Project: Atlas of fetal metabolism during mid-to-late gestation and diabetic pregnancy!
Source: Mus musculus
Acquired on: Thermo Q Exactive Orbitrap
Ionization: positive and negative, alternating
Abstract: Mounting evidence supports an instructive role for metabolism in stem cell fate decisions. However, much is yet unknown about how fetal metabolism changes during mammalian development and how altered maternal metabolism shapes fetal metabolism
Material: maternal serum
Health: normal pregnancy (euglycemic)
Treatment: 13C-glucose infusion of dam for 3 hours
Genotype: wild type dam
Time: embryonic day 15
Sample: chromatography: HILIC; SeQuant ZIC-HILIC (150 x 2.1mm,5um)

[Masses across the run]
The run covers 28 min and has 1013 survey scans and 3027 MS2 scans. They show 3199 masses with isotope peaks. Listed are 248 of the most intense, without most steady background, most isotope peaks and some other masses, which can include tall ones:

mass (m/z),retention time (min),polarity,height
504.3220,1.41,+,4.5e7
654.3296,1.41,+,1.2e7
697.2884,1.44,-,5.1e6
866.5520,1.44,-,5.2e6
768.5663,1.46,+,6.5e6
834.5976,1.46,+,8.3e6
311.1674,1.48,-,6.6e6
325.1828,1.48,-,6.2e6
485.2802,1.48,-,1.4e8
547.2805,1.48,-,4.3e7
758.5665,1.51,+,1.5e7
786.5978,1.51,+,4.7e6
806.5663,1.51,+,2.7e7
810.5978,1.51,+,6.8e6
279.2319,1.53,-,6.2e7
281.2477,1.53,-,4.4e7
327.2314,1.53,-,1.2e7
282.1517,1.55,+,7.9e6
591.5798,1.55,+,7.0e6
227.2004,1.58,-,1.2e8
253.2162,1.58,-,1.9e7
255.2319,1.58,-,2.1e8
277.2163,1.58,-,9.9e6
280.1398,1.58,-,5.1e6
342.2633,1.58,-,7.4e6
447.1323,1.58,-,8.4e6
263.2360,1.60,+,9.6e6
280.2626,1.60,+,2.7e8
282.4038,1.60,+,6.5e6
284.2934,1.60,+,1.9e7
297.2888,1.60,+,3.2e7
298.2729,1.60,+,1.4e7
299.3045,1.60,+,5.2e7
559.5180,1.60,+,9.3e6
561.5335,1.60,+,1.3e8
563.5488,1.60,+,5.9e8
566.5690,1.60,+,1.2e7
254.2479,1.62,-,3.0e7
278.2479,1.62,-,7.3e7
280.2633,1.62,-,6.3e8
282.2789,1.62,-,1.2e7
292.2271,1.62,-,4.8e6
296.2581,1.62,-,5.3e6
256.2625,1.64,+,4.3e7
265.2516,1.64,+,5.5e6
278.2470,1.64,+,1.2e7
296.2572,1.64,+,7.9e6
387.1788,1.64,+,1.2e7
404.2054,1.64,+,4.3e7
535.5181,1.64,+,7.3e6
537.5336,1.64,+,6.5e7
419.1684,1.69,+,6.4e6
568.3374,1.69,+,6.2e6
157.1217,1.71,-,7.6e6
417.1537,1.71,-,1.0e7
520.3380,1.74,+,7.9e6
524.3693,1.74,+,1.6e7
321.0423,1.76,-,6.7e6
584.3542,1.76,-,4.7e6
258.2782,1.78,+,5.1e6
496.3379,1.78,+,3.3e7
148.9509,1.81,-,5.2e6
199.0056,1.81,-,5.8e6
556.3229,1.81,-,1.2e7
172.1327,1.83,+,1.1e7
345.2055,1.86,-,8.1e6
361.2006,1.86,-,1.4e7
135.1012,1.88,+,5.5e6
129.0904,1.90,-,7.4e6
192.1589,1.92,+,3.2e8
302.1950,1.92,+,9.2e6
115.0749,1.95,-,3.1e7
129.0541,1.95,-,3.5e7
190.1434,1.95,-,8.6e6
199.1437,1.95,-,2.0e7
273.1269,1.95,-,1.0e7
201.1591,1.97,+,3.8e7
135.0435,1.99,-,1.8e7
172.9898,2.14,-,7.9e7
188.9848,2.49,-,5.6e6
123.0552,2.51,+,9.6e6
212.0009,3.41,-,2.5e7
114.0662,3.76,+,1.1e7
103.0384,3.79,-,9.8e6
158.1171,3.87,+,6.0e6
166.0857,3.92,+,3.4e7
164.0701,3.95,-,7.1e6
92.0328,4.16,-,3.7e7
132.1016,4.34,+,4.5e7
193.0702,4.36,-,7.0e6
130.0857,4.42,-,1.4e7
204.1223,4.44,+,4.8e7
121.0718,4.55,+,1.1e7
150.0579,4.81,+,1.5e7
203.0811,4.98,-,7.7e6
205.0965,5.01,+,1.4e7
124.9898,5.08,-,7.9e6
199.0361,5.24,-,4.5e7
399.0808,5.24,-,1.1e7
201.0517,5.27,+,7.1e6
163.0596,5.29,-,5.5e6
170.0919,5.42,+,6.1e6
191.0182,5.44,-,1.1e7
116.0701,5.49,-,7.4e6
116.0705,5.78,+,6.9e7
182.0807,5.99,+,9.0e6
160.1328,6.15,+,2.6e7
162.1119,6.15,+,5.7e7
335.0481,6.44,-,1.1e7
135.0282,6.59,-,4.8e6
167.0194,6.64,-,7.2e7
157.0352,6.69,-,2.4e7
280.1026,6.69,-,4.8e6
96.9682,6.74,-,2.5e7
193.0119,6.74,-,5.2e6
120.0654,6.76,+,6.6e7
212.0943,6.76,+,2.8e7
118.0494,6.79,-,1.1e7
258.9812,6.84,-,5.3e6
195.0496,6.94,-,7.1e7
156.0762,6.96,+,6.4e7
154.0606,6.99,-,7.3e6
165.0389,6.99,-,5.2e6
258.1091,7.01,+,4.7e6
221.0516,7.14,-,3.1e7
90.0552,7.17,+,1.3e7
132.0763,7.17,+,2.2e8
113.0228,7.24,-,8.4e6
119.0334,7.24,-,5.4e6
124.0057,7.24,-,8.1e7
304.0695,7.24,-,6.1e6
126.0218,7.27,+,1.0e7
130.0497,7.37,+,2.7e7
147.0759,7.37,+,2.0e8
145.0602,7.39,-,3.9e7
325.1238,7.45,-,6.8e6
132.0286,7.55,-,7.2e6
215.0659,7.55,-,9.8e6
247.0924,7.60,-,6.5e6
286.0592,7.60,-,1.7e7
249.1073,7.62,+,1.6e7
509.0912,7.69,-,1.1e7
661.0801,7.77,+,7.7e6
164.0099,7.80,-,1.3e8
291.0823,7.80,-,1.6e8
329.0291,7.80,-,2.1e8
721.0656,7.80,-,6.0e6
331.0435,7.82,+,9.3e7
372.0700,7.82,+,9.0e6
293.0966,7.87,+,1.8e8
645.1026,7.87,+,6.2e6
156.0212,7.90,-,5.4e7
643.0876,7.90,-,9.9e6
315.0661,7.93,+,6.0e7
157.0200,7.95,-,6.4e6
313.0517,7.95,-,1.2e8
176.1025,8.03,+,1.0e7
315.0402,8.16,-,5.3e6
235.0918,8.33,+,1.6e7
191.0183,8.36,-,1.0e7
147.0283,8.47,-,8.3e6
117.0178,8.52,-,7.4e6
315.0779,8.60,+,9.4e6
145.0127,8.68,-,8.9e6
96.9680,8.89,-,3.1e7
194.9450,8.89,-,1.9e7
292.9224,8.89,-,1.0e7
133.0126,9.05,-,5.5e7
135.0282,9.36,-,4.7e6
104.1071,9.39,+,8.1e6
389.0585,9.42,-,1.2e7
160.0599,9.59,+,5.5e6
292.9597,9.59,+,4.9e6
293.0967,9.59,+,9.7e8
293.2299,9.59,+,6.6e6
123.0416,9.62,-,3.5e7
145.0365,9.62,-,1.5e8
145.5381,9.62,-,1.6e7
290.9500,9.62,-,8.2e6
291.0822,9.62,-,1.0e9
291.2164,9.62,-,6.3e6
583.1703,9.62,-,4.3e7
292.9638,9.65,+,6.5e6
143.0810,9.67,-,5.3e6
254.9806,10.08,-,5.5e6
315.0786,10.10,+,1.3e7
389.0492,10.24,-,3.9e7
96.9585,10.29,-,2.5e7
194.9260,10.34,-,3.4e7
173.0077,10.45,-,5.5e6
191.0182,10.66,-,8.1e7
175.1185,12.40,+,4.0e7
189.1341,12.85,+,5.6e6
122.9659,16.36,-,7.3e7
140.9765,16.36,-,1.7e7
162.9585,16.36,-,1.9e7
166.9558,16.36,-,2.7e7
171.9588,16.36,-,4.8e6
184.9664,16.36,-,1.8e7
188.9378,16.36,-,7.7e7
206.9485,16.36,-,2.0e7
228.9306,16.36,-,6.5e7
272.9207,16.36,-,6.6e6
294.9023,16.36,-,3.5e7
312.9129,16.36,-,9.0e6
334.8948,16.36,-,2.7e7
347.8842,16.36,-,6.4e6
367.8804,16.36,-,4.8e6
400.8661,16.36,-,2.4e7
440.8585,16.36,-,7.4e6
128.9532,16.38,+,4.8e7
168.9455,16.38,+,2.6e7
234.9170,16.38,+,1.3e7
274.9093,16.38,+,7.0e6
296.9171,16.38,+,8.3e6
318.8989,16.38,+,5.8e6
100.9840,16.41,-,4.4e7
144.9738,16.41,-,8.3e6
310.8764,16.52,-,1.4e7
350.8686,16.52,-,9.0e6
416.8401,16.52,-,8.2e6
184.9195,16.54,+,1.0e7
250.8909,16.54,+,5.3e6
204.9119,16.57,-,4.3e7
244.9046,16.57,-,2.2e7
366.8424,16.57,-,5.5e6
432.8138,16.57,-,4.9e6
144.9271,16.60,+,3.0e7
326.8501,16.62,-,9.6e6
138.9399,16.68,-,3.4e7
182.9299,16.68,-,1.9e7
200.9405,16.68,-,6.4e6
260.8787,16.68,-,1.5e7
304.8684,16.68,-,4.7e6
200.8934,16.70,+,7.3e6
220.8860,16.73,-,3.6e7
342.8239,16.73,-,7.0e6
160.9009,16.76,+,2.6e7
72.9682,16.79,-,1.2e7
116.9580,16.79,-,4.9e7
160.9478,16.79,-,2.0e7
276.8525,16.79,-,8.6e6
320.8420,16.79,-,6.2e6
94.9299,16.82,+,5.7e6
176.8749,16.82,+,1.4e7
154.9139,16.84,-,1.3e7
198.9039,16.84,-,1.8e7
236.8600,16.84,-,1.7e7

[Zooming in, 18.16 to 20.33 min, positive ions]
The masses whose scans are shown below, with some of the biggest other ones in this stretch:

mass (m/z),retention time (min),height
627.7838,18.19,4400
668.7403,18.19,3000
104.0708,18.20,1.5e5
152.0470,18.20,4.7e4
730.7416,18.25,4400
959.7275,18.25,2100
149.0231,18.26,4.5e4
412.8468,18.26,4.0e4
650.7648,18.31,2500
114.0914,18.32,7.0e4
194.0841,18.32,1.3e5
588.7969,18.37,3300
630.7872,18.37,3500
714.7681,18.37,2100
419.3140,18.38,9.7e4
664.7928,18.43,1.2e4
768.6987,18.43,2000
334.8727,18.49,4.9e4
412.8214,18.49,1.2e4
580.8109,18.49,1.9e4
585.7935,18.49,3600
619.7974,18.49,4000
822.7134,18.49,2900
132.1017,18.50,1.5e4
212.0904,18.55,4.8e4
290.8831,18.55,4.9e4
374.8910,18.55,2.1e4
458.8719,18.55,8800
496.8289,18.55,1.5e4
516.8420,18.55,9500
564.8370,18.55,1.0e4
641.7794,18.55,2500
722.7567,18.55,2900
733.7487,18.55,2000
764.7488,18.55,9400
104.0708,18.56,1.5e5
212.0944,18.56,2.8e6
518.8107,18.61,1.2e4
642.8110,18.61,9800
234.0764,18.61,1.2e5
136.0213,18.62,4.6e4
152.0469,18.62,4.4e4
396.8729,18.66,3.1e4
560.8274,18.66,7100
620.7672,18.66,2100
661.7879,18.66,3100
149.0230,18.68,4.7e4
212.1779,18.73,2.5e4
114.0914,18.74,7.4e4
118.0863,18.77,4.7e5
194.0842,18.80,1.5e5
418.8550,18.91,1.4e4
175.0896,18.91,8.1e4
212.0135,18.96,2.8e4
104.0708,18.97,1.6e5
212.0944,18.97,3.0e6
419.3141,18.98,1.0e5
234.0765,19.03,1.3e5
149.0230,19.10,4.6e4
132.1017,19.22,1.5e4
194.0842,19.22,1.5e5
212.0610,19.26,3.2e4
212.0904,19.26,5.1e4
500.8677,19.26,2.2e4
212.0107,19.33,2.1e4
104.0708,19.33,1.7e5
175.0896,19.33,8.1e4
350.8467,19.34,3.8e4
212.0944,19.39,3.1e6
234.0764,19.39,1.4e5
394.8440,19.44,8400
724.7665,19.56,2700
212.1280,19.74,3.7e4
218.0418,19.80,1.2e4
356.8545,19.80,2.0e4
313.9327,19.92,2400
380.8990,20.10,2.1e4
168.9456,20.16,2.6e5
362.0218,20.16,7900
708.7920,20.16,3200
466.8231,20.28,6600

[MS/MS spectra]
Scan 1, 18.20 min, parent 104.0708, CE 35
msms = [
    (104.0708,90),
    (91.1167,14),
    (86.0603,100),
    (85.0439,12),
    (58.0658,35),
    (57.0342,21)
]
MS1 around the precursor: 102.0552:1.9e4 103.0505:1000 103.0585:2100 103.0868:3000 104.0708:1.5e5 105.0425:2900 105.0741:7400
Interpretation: Tentatively 3-aminoisobutanoic acid, CC(CN)C(=O)O (C4H9NO2, [M+H]+).
Peak assignments: m/z 104.0708 C4H10NO2+ (precursor); m/z 86.0603 C4H8NO+ loss of H2O; m/z 58.0658 C3H8N+ loss of CH2O2; m/z 57.0342 C3H5O+ loss of CH5NO
Possible structures for C4H9NO2 [M+H]+ (probability): 0.62 3-aminoisobutanoic acid, CC(CN)C(=O)O; 0.38 something else

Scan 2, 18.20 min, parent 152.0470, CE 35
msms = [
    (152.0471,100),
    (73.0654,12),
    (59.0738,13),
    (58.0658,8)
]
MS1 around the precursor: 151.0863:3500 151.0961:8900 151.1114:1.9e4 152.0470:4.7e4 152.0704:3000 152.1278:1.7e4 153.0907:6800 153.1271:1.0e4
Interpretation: Tentative composition C6H11KNO+. This ion alone may not settle the call.
Peak assignments: m/z 152.0471 C6H11KNO+ (precursor); m/z 73.0654 C4H9O+ loss of C2H2KN; m/z 58.0658 C3H8N+ loss of C3H3KO

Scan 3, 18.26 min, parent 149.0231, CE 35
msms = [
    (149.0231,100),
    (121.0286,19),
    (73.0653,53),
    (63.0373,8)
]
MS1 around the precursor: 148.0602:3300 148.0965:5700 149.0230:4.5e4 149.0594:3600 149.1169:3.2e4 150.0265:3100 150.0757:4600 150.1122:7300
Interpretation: The ion is C8H5O3+. A better scan would help confirm this.

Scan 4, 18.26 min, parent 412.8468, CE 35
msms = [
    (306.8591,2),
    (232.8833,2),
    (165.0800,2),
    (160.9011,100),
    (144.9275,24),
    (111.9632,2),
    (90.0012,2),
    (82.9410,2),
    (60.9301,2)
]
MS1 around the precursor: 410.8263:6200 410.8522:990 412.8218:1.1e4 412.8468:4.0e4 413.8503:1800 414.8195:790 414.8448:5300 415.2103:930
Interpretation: Likely inorganic or metal-containing ion.

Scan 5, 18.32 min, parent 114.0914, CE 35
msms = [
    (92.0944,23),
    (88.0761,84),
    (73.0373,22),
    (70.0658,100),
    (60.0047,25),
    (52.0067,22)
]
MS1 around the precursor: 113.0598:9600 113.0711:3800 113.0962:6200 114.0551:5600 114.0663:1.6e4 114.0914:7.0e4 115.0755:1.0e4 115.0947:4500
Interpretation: C6H12NO+; most likely C6H11NO as [M+H]+. No structure assigned.
Peak assignments: m/z 88.0761 C4H10NO+ loss of C2H2; m/z 70.0658 C4H8N+ loss of C2H4O
Possible structures for C6H11NO [M+H]+ (probability): 0.15 2,4,5-trimethyl-2,5-dihydro-1,3-oxazole, CC1=NC(C)OC1C; 0.85 something else

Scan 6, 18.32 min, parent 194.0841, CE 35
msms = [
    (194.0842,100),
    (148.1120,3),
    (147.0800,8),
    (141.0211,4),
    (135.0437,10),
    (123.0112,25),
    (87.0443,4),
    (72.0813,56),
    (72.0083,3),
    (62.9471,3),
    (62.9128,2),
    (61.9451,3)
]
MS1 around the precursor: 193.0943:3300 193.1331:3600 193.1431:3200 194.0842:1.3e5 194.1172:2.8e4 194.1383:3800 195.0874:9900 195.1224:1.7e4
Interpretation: Tentative composition C7H16NO3S+.
Peak assignments: m/z 194.0842 C7H16NO3S+ (precursor); m/z 123.0112 C3H7O3S+ loss of C4H9N; m/z 87.0443 C4H7O2+; m/z 72.0813 C4H10N+; m/z 72.0083 C2H2NO2+

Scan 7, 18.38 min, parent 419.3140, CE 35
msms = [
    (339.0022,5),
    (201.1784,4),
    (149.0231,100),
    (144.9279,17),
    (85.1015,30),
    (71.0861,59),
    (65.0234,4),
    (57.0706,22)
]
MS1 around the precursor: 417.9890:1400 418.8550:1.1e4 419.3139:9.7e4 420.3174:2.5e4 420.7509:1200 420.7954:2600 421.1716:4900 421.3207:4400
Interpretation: C26H43O4+; most likely C26H42O4 as [M+H]+. No structure assigned.
Peak assignments: m/z 149.0231 C8H5O3+; m/z 85.1015 C6H13+; m/z 71.0861 C5H11+; m/z 65.0234 CH5O3+; m/z 57.0706 C4H9+

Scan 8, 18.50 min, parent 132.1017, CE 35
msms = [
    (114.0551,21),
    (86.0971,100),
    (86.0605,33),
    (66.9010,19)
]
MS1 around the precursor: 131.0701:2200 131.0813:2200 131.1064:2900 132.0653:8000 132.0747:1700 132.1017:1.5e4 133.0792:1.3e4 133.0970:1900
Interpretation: C6H14NO2+; most likely C6H13NO2 as [M+H]+. No structure assigned. Class: Carboxylic acids and derivatives.
Peak assignments: m/z 86.0971 C5H12N+ loss of CH2O2; m/z 86.0605 C4H8NO+ loss of C2H6O
Possible structures for C6H13NO2 [M+H]+ (probability): 0.12 Isoleucine, CCC(C)C(N)C(=O)O; 0.04 Leucine, CC(C)CC(N)C(=O)O; 0.84 something else

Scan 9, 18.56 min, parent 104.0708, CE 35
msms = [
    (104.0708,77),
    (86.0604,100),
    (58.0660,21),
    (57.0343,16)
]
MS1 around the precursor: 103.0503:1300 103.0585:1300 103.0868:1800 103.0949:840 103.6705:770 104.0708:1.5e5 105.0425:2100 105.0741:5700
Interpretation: Tentatively 3-aminoisobutanoic acid, CC(CN)C(=O)O (C4H9NO2, [M+H]+).
Peak assignments: m/z 104.0708 C4H10NO2+ (precursor); m/z 86.0604 C4H8NO+ loss of H2O; m/z 58.0660 C3H8N+ loss of CH2O2; m/z 57.0343 C3H5O+ loss of CH5NO
Possible structures for C4H9NO2 [M+H]+ (probability): 0.62 3-aminoisobutanoic acid, CC(CN)C(=O)O; 0.38 something else

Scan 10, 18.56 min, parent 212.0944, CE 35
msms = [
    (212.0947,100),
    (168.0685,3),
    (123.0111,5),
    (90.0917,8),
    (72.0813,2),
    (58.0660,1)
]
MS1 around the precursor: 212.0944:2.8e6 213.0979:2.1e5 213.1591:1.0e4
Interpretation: The ion is C7H18NO4S+. Class: Organic sulfonic acids and derivatives.
Peak assignments: m/z 212.0947 C7H18NO4S+ (precursor); m/z 168.0685 C5H14NO3S+ loss of C2H4O; m/z 123.0111 C3H7O3S+ loss of C4H11NO; m/z 90.0917 C4H12NO+; m/z 72.0813 C4H10N+; m/z 58.0660 C3H8N+

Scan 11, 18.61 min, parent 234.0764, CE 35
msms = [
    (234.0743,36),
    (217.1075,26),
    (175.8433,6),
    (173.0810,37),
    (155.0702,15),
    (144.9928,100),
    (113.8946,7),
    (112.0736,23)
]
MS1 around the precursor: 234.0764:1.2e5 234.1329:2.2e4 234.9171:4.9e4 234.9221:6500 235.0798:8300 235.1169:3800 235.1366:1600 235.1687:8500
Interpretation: Tentatively C[N+](C)(CCO)CCCS(=O)(=O)[O-] (C7H17NO4S, [M+Na]+). Class: Organic sulfonic acids and derivatives.
Peak assignments: m/z 234.0743 C7H17NNaO4S+ (precursor); m/z 144.9928 C3H6NaO3S+ loss of C4H11NO; m/z 112.0736 C4H11NNaO+
Possible structures for C7H17NO4S [M+Na]+ (probability): 0.59 C[N+](C)(CCO)CCCS(=O)(=O)[O-]; 0.41 something else

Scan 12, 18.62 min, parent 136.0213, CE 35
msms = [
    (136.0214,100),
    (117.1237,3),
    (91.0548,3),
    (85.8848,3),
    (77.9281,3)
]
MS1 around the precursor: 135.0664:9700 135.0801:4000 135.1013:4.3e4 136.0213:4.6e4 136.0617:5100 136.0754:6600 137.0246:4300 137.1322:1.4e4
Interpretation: Tentative composition C7H6NS+.

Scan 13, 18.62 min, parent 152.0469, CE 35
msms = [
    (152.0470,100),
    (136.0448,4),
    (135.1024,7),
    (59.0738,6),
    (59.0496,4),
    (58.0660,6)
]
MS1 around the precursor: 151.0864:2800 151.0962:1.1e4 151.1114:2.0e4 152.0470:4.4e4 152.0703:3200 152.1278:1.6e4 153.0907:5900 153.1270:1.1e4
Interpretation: The ion is C6H11KNO+. This ion alone may not settle the call.
Peak assignments: m/z 152.0470 C6H11KNO+ (precursor); m/z 59.0496 C3H7O+ loss of C3H4KN; m/z 58.0660 C3H8N+ loss of C3H3KO

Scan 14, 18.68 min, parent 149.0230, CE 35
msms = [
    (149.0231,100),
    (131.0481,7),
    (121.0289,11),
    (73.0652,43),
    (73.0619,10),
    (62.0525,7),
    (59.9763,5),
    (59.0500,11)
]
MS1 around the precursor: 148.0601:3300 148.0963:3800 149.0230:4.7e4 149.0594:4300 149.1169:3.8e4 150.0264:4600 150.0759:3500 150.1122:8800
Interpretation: The ion is C8H5O3+. A better scan would help confirm this. The spectrum may be mixed.

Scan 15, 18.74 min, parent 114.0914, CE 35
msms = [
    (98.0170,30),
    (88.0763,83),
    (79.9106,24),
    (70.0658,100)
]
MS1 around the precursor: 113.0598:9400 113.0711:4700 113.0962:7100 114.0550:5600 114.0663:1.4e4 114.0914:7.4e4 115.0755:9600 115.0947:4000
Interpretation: C6H12NO+; most likely C6H11NO as [M+H]+. No structure assigned.
Peak assignments: m/z 88.0763 C4H10NO+ loss of C2H2; m/z 70.0658 C4H8N+ loss of C2H4O
Possible structures for C6H11NO [M+H]+ (probability): 0.23 2,4,5-trimethyl-2,5-dihydro-1,3-oxazole, CC1=NC(C)OC1C; 0.77 something else

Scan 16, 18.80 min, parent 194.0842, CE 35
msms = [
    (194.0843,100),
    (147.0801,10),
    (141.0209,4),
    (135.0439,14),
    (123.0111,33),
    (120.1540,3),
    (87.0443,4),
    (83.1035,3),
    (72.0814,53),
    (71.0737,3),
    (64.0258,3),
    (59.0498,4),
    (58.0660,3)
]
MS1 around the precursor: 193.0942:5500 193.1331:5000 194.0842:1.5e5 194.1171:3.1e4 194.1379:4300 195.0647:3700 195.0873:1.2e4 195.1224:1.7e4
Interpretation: Tentative composition C7H16NO3S+.
Peak assignments: m/z 194.0843 C7H16NO3S+ (precursor); m/z 123.0111 C3H7O3S+ loss of C4H9N; m/z 87.0443 C4H7O2+; m/z 72.0814 C4H10N+; m/z 59.0498 C3H7O+; m/z 58.0660 C3H8N+

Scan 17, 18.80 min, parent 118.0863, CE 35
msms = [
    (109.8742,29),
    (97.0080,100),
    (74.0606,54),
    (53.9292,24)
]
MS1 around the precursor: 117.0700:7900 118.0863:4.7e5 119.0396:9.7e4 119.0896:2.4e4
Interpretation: Tentative composition C5H12NO2+. Some main peaks are unassigned, so the spectrum may be mixed.

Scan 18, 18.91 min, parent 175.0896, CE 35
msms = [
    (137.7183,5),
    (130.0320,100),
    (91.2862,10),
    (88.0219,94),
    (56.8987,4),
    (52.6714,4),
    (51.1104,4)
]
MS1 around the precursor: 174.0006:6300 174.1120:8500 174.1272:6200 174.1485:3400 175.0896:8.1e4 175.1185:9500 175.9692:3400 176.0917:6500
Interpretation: Tentatively N,N-dimethylmorpholine-4-carbothioamide, CN(C)C(=S)N1CCOCC1 (C7H14N2OS, [M+H]+). A better scan would help confirm this.
Peak assignments: m/z 130.0320 C5H8NOS+ loss of C2H7N; m/z 88.0219 C3H6NS+ loss of C4H9NO
Possible structures for C7H14N2OS [M+H]+ (probability): 0.55 N,N-dimethylmorpholine-4-carbothioamide, CN(C)C(=S)N1CCOCC1; 0.45 something else

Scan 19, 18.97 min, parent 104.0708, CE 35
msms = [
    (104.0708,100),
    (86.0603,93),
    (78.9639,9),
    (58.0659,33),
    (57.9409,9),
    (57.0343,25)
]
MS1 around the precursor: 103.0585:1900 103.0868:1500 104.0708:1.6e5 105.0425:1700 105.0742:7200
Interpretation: Tentatively 3-aminoisobutanoic acid, CC(CN)C(=O)O (C4H9NO2, [M+H]+).
Peak assignments: m/z 104.0708 C4H10NO2+ (precursor); m/z 86.0603 C4H8NO+ loss of H2O; m/z 58.0659 C3H8N+ loss of CH2O2; m/z 57.0343 C3H5O+ loss of CH5NO
Possible structures for C4H9NO2 [M+H]+ (probability): 0.62 3-aminoisobutanoic acid, CC(CN)C(=O)O; 0.38 something else

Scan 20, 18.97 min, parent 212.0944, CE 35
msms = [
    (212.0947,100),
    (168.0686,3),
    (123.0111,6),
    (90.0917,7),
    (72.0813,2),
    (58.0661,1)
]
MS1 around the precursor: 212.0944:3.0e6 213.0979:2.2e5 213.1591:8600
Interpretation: The ion is C7H18NO4S+. Class: Organic sulfonic acids and derivatives.
Peak assignments: m/z 212.0947 C7H18NO4S+ (precursor); m/z 168.0686 C5H14NO3S+ loss of C2H4O; m/z 123.0111 C3H7O3S+ loss of C4H11NO; m/z 90.0917 C4H12NO+; m/z 72.0813 C4H10N+; m/z 58.0661 C3H8N+

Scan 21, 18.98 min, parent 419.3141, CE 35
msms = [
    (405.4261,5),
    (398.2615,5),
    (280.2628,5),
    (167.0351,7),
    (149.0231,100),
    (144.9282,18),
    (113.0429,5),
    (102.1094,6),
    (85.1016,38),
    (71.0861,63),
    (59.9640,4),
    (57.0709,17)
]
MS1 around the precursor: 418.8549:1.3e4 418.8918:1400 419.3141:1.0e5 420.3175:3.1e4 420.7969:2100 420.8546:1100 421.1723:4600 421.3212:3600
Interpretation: C26H43O4+; most likely C26H42O4 as [M+H]+. No structure assigned. Class: Benzene and substituted derivatives.
Peak assignments: m/z 149.0231 C8H5O3+; m/z 85.1016 C6H13+; m/z 71.0861 C5H11+; m/z 57.0709 C4H9+

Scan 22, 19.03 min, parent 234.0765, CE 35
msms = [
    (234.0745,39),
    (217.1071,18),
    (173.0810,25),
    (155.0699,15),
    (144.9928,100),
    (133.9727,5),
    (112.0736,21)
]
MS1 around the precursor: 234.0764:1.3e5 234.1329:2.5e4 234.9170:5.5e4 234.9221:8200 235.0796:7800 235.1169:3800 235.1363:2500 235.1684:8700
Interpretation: Tentatively C[N+](C)(CCO)CCCS(=O)(=O)[O-] (C7H17NO4S, [M+Na]+). Class: Organic sulfonic acids and derivatives.
Peak assignments: m/z 234.0745 C7H17NNaO4S+ (precursor); m/z 144.9928 C3H6NaO3S+ loss of C4H11NO; m/z 112.0736 C4H11NNaO+
Possible structures for C7H17NO4S [M+Na]+ (probability): 0.59 C[N+](C)(CCO)CCCS(=O)(=O)[O-]; 0.41 something else

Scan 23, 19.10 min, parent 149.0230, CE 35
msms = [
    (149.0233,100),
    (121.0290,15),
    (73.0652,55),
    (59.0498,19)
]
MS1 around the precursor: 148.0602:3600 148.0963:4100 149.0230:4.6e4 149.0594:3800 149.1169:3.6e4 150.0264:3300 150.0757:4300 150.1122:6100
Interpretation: Tentative composition C8H5O3+.

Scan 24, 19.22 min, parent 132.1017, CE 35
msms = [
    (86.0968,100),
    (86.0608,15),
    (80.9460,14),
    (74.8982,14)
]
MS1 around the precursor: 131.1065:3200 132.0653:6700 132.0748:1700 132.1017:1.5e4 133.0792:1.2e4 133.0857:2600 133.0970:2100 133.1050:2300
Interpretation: C6H14NO2+; most likely C6H13NO2 as [M+H]+. No structure assigned. Class: Carboxylic acids and derivatives.
Peak assignments: m/z 86.0968 C5H12N+ loss of CH2O2; m/z 86.0608 C4H8NO+ loss of C2H6O
Possible structures for C6H13NO2 [M+H]+ (probability): 0.26 Leucine, CC(C)CC(N)C(=O)O; 0.04 Isoleucine, CCC(C)C(N)C(=O)O; 0.70 something else

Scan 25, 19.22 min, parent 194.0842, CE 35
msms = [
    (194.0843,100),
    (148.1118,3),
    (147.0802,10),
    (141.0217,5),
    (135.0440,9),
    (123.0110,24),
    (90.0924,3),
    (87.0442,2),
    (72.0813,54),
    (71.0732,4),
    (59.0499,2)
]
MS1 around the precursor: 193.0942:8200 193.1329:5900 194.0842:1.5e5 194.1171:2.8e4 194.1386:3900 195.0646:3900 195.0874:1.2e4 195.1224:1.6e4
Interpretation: Tentative composition C7H16NO3S+.
Peak assignments: m/z 194.0843 C7H16NO3S+ (precursor); m/z 123.0110 C3H7O3S+ loss of C4H9N; m/z 90.0924 C4H12NO+; m/z 87.0442 C4H7O2+; m/z 72.0813 C4H10N+; m/z 59.0499 C3H7O+

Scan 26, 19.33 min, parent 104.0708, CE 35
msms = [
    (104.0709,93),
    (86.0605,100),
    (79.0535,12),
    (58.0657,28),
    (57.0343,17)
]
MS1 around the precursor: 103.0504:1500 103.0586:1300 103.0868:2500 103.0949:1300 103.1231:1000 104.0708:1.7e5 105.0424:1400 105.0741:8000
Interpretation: Tentatively 3-aminoisobutanoic acid, CC(CN)C(=O)O (C4H9NO2, [M+H]+).
Peak assignments: m/z 104.0709 C4H10NO2+ (precursor); m/z 86.0605 C4H8NO+ loss of H2O; m/z 58.0657 C3H8N+ loss of CH2O2; m/z 57.0343 C3H5O+ loss of CH5NO
Possible structures for C4H9NO2 [M+H]+ (probability): 0.62 3-aminoisobutanoic acid, CC(CN)C(=O)O; 0.38 something else

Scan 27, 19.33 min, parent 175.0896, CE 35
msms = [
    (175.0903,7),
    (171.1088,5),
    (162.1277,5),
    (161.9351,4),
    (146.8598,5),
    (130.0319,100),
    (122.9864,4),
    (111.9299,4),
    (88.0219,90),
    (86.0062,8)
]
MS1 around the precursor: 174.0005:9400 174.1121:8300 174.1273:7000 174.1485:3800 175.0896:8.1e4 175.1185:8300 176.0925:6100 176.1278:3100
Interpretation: Tentatively N,N-dimethylmorpholine-4-carbothioamide, CN(C)C(=S)N1CCOCC1 (C7H14N2OS, [M+H]+).
Peak assignments: m/z 175.0903 C7H15N2OS+ (precursor); m/z 130.0319 C5H8NOS+ loss of C2H7N; m/z 88.0219 C3H6NS+ loss of C4H9NO; m/z 86.0062 C3H4NS+ loss of C4H11NO
Possible structures for C7H14N2OS [M+H]+ (probability): 0.58 N,N-dimethylmorpholine-4-carbothioamide, CN(C)C(=S)N1CCOCC1; 0.42 something else

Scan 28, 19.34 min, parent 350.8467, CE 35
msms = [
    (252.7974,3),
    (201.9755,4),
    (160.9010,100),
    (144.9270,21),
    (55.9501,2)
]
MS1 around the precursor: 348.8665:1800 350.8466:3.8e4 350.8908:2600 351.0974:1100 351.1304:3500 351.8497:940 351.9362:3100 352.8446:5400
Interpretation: Likely inorganic or metal-containing ion.

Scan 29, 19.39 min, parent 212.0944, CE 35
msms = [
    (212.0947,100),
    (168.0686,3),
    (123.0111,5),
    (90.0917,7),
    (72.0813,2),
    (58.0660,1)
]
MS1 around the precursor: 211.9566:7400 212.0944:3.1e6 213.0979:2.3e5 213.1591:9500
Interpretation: The ion is C7H18NO4S+.
Peak assignments: m/z 212.0947 C7H18NO4S+ (precursor); m/z 168.0686 C5H14NO3S+ loss of C2H4O; m/z 123.0111 C3H7O3S+ loss of C4H11NO; m/z 90.0917 C4H12NO+; m/z 72.0813 C4H10N+; m/z 58.0660 C3H8N+

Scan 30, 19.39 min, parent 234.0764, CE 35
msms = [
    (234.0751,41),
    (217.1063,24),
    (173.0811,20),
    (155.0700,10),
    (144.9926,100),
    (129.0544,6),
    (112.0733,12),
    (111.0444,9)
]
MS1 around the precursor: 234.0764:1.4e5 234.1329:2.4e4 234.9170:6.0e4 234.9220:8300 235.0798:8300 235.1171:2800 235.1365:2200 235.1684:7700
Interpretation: Tentatively C[N+](C)(CCO)CCCS(=O)(=O)[O-] (C7H17NO4S, [M+Na]+). Class: Organic sulfonic acids and derivatives.
Peak assignments: m/z 234.0751 C7H17NNaO4S+ (precursor); m/z 144.9926 C3H6NaO3S+ loss of C4H11NO; m/z 129.0544 C6H9O3+; m/z 112.0733 C4H11NNaO+; m/z 111.0444 C6H7O2+
Possible structures for C7H17NO4S [M+Na]+ (probability): 0.59 C[N+](C)(CCO)CCCS(=O)(=O)[O-]; 0.41 something else

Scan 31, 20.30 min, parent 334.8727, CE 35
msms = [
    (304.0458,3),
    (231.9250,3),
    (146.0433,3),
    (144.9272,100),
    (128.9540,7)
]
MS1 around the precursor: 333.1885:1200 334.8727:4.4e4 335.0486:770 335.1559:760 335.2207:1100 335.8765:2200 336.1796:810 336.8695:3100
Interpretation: Likely inorganic or metal-containing ion.

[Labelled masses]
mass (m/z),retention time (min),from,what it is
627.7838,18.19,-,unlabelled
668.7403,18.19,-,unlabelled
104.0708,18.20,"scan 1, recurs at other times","tentatively 3-aminoisobutanoic acid, C4H9NO2 [M+H]+ (perhaps background, or a peak's tail)"
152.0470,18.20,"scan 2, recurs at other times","tentatively C6H11KNO+ (perhaps background, or a peak's tail)"
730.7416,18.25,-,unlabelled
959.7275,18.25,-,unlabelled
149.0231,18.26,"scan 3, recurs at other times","probably C8H5O3+ (perhaps background, or a peak's tail)"
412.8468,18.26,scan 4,probably an inorganic or metal-containing ion
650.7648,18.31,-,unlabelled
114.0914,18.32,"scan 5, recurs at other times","probably C6H11NO [M+H]+ (perhaps background, or a peak's tail)"
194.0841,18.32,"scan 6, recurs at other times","tentatively C7H16NO3S+ (perhaps background, or a peak's tail)"
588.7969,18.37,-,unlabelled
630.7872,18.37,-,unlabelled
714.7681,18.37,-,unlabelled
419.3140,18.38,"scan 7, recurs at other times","probably C26H42O4 [M+H]+ (perhaps background, or a peak's tail)"
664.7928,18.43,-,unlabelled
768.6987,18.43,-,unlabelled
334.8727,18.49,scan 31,probably an inorganic or metal-containing ion
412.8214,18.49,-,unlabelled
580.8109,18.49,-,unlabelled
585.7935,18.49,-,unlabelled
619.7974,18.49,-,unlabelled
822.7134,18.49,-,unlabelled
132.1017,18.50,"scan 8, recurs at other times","probably C6H13NO2 [M+H]+ (perhaps background, or a peak's tail)"
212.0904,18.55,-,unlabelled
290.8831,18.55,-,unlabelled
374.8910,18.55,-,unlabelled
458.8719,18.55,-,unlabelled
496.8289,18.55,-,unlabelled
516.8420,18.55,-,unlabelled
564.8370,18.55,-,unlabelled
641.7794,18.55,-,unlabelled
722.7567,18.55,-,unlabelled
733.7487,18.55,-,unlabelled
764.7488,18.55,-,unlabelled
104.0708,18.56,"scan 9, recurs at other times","tentatively 3-aminoisobutanoic acid, C4H9NO2 [M+H]+ (perhaps background, or a peak's tail)"
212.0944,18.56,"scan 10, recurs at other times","C7H18NO4S+ (perhaps background, or a peak's tail)"
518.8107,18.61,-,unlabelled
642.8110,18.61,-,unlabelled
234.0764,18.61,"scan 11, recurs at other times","tentatively C[N+](C)(CCO)CCCS(=O)(=O)[O-], C7H17NO4S [M+Na]+, usually a lab contaminant (perhaps background, or a peak's tail)"
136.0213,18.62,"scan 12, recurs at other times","tentatively C7H6NS+ (perhaps background, or a peak's tail)"
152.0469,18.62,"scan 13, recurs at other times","probably C6H11KNO+ (perhaps background, or a peak's tail)"
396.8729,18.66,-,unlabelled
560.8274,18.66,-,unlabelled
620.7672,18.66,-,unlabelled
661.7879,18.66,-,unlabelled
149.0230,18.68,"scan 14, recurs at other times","probably C8H5O3+ (the spectrum may be mixed) (perhaps background, or a peak's tail)"
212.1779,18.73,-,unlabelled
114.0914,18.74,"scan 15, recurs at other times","probably C6H11NO [M+H]+ (perhaps background, or a peak's tail)"
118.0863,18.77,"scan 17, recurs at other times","tentatively C5H12NO2+ (the spectrum may be mixed) (perhaps background, or a peak's tail)"
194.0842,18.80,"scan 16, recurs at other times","tentatively C7H16NO3S+ (perhaps background, or a peak's tail)"
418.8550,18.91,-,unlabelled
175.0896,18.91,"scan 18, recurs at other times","tentatively N,N-dimethylmorpholine-4-carbothioamide, C7H14N2OS [M+H]+ (perhaps background, or a peak's tail)"
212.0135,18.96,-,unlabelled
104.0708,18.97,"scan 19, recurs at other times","tentatively 3-aminoisobutanoic acid, C4H9NO2 [M+H]+ (perhaps background, or a peak's tail)"
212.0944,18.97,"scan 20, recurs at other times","C7H18NO4S+ (perhaps background, or a peak's tail)"
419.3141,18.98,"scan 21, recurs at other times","probably C26H42O4 [M+H]+ (perhaps background, or a peak's tail)"
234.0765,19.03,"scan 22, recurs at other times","tentatively C[N+](C)(CCO)CCCS(=O)(=O)[O-], C7H17NO4S [M+Na]+, usually a lab contaminant (perhaps background, or a peak's tail)"
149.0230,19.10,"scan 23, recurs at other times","tentatively C8H5O3+ (perhaps background, or a peak's tail)"
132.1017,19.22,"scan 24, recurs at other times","probably C6H13NO2 [M+H]+ (perhaps background, or a peak's tail)"
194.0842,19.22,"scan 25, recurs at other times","tentatively C7H16NO3S+ (perhaps background, or a peak's tail)"
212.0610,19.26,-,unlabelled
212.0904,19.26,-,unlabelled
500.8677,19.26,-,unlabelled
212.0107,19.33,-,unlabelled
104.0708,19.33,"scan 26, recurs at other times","tentatively 3-aminoisobutanoic acid, C4H9NO2 [M+H]+ (perhaps background, or a peak's tail)"
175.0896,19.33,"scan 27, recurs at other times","tentatively N,N-dimethylmorpholine-4-carbothioamide, C7H14N2OS [M+H]+ (perhaps background, or a peak's tail)"
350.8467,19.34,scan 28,probably an inorganic or metal-containing ion
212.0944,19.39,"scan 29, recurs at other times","C7H18NO4S+ (perhaps background, or a peak's tail)"
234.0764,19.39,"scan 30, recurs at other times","tentatively C[N+](C)(CCO)CCCS(=O)(=O)[O-], C7H17NO4S [M+Na]+, usually a lab contaminant (perhaps background, or a peak's tail)"
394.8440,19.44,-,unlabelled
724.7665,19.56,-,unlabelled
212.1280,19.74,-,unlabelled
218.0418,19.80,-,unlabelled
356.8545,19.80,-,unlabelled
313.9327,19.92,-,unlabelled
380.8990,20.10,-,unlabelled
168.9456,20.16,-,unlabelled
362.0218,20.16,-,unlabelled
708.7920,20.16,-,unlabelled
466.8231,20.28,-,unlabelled